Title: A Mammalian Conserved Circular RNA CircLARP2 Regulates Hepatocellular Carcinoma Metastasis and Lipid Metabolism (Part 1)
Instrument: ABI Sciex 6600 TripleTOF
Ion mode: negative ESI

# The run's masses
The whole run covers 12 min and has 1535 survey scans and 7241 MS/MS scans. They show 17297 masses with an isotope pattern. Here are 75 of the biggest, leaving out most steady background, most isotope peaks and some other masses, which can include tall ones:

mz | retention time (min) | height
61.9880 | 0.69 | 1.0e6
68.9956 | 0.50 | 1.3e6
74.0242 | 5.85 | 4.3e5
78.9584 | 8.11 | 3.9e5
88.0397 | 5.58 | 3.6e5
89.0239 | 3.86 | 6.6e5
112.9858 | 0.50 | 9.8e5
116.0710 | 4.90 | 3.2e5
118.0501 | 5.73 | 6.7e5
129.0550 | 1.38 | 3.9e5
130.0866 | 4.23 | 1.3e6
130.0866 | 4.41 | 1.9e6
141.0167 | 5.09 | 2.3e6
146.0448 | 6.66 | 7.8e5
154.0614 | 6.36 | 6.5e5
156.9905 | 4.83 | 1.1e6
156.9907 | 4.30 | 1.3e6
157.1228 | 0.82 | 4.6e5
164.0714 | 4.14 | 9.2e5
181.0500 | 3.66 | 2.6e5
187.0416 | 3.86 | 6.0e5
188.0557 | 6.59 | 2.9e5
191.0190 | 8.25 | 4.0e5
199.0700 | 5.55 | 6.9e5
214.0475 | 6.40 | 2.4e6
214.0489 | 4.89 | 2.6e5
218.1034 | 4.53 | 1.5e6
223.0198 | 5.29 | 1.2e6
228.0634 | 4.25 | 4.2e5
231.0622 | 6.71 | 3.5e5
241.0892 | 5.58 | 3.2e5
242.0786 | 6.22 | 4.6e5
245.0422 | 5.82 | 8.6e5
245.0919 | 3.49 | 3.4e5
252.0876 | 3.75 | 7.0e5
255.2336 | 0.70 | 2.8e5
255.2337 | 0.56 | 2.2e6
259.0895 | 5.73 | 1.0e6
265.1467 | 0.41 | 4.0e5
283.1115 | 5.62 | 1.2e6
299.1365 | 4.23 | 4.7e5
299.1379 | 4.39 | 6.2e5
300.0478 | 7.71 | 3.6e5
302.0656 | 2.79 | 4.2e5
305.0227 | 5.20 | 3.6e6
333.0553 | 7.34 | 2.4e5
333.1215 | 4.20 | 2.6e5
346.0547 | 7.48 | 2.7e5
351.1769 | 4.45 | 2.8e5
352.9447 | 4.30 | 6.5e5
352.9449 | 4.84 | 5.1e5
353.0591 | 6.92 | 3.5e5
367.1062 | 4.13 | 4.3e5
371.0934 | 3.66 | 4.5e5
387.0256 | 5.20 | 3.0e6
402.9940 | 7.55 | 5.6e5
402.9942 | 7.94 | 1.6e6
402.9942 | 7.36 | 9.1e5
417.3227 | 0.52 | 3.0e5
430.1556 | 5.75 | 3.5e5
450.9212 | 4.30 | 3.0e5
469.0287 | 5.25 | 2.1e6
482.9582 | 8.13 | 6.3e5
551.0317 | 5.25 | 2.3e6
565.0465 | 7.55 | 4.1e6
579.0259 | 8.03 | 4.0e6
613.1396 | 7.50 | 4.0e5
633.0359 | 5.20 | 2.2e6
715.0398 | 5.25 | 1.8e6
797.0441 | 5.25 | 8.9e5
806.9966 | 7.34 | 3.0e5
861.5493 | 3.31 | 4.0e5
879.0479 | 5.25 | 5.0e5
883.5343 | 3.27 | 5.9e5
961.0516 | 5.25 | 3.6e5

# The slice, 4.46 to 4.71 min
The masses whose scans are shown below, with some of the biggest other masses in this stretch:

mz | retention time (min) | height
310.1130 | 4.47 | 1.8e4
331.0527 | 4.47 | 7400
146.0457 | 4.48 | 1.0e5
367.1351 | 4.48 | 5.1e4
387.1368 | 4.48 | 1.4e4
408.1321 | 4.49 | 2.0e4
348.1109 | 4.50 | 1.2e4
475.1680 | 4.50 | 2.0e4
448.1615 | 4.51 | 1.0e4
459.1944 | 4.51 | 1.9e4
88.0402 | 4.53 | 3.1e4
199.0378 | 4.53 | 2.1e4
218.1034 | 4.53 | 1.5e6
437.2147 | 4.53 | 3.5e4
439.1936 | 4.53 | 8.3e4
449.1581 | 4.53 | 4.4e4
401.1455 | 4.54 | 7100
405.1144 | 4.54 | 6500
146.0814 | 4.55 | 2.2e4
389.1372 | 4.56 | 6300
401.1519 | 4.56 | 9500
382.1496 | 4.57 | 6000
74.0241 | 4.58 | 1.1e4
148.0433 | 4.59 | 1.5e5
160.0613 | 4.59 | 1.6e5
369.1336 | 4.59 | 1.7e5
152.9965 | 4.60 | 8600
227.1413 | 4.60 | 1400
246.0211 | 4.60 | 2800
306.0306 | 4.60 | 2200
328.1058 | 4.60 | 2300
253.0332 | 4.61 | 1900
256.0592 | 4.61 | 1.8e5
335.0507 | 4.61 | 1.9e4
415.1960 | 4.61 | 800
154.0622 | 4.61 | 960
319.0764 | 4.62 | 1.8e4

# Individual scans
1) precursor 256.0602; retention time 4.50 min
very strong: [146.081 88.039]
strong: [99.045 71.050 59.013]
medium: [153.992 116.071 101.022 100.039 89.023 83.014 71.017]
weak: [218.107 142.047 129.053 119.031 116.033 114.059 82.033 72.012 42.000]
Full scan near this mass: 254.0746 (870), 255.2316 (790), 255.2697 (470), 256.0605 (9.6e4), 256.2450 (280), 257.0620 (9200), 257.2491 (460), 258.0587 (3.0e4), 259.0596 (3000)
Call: Best ion formula, uncertain: C8H15ClNO6-. A better scan would help confirm this.

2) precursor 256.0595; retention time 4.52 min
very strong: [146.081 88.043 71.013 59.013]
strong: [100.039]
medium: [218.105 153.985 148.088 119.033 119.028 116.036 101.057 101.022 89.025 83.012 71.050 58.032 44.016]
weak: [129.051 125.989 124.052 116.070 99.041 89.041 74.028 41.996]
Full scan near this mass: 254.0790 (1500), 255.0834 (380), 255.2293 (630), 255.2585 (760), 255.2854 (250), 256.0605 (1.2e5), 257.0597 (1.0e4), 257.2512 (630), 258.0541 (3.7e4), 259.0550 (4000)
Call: Best ion formula, uncertain: C8H15ClNO6-. A better scan would help confirm this.

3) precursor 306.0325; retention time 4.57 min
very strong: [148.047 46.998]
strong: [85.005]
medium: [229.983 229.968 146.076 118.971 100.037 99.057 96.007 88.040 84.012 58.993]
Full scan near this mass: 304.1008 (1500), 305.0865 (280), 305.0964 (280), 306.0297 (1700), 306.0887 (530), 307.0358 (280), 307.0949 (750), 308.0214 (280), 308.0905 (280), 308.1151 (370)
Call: By mass alone: 99.057 C4H7N2O-, 88.040 C3H6NO2-.

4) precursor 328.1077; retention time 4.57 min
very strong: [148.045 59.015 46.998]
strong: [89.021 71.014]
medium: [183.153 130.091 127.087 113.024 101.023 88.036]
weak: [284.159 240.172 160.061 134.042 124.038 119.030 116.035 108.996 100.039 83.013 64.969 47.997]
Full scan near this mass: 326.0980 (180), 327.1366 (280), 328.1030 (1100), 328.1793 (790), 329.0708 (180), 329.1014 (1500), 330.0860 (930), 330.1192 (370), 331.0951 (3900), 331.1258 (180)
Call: Mass differences fit C6H12O6 to 148.045. By mass alone: 113.024 C5H5O3-, 71.014 C3H3O2-, 59.015 C2H3O2-.

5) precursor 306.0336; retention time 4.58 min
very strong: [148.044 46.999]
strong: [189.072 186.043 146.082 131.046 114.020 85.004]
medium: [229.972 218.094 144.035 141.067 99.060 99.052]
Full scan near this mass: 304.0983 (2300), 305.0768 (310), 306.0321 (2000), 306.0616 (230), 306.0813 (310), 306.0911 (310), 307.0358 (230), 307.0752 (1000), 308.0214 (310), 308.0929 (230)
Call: By mass alone: 114.020 C4H4NO3-.

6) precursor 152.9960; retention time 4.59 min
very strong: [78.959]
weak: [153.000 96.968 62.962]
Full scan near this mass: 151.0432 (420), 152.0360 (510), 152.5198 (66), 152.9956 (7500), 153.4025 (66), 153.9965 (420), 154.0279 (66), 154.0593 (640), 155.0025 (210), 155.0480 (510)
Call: The ion is C3H6O5P-. Class: Organic phosphoric acids and derivatives. A better scan would help confirm this.
Peak assignments: m/z 78.959 O3P-

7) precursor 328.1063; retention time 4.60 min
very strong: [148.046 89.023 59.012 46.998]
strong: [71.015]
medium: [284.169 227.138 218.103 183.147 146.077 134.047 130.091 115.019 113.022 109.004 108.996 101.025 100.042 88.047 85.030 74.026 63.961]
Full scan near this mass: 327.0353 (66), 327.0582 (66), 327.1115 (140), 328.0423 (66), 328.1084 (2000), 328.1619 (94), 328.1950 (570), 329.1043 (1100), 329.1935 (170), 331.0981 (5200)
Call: By mass alone: 85.030 C4H5O2-, 74.026 C2H4NO2-.

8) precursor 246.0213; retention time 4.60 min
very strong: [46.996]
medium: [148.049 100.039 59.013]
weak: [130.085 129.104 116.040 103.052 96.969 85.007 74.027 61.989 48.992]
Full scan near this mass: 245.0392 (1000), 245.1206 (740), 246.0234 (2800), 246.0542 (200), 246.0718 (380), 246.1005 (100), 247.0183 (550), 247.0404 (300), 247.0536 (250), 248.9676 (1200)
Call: By mass alone: 59.013 C2H3O2-. Candidate ion formulas, none certain: C12H8NO3S-, score 0.14.

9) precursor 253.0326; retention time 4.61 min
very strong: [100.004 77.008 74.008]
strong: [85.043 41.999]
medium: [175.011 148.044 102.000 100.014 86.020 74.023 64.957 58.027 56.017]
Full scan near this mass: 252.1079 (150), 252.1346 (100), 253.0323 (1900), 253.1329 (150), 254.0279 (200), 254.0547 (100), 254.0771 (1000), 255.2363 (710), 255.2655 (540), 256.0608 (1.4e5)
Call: Candidate ion formulas, none certain: C7H13N2O4S2-, score 0.58. Top candidate: [M-H]- of C7H14N2O4S2. Under C7H13N2O4S2-: assigned ions: 148.044 C5H10NO2S-, 102.000 C3H4NOS-, 100.004 C3H2NO3-, 77.008 C2H5OS-, 74.023 C2H4NO2-, 74.008 C2H4NS-, 41.999 CNO-.

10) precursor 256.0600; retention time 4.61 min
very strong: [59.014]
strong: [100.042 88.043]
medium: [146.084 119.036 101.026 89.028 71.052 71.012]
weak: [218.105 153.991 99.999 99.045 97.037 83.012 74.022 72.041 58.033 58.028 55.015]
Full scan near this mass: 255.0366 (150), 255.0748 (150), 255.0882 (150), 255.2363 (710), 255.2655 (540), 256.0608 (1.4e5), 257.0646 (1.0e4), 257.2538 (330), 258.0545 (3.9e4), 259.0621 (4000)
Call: Best ion formula, uncertain: C8H15ClNO6-. Class: Organooxygen compounds. A better scan would help confirm this.
Peak assignments: m/z 59.014 C2H3O2- | m/z 119.036 C4H7O4- | m/z 153.991 C3H5ClNO4-

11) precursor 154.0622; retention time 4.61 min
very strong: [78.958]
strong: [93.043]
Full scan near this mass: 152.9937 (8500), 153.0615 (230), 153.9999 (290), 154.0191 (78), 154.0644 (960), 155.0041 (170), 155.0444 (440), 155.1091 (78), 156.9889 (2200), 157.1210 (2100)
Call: The ion is C6H8N3O2-. A better scan would help confirm this. Some main peaks are unassigned, so the spectrum may be mixed.

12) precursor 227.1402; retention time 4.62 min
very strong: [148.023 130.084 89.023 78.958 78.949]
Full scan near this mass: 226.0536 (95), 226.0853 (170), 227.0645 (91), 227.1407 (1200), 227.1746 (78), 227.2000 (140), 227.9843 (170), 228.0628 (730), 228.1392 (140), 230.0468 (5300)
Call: Best ion formula, uncertain: C11H19N2O3-. A better scan would help confirm this. Some main peaks are unassigned, so the spectrum may be mixed.

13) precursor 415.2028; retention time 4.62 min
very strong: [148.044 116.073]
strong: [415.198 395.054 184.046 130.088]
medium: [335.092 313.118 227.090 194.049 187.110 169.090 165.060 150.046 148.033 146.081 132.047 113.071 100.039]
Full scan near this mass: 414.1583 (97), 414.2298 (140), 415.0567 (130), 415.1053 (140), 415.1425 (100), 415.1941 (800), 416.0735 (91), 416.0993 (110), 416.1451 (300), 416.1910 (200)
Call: By mass alone: 146.081 C6H12NO3-, 116.073 C5H10NO2-.

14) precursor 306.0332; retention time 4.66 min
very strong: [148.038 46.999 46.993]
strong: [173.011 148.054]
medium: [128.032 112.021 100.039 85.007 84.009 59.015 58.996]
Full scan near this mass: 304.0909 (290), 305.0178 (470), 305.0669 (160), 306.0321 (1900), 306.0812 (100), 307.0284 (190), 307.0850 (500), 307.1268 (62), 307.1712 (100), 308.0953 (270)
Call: By mass alone: 84.009 C3H2NO2-, 59.015 C2H3O2-.

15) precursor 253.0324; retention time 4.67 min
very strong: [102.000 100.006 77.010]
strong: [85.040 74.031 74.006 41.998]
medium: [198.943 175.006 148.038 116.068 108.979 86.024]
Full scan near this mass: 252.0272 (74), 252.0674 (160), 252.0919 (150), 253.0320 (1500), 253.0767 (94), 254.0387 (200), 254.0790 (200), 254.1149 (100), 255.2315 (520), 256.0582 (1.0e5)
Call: By mass alone: 86.024 C3H4NO2-, 85.040 C3H5N2O-.

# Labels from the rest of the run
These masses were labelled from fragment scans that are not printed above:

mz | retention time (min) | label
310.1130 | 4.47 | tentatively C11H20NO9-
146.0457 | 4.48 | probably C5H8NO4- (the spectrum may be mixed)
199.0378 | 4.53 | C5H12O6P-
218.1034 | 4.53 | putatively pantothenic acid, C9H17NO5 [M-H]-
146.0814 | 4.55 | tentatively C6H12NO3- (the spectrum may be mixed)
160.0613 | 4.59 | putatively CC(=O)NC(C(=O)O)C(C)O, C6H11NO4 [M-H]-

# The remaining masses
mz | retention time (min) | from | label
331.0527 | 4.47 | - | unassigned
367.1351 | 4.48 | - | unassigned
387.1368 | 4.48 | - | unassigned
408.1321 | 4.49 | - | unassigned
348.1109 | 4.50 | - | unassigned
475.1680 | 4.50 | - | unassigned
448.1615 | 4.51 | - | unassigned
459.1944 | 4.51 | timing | probably [2M+Na-2H]- of the molecule that gives 218.1034 (putatively pantothenic acid)
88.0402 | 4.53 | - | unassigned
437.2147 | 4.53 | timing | probably [2M-H]- of the molecule that gives 218.1034 (putatively pantothenic acid)
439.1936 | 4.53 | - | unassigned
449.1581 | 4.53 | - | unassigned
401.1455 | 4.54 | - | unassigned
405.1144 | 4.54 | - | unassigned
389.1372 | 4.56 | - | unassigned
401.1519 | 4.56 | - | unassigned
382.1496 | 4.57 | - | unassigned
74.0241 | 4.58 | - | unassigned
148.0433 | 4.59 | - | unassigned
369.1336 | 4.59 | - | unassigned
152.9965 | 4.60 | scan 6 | probably C3H6O5P-
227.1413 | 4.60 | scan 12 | tentatively C11H19N2O3- (the spectrum may be mixed)
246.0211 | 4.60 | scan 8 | unassigned
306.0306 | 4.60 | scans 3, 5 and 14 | unassigned
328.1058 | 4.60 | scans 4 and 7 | unassigned
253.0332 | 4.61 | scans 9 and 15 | unassigned
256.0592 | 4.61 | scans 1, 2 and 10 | tentatively C8H15ClNO6-
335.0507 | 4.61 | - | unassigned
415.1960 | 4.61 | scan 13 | unassigned
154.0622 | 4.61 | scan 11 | probably C6H8N3O2- (the spectrum may be mixed)
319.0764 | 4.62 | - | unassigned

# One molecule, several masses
- At 4.53 min, 3 masses probably come from one molecule, putatively pantothenic acid (C9H17NO5): 218.1034 [M-H]-, 437.2147 [2M-H]- and 459.1944 [2M+Na-2H]-.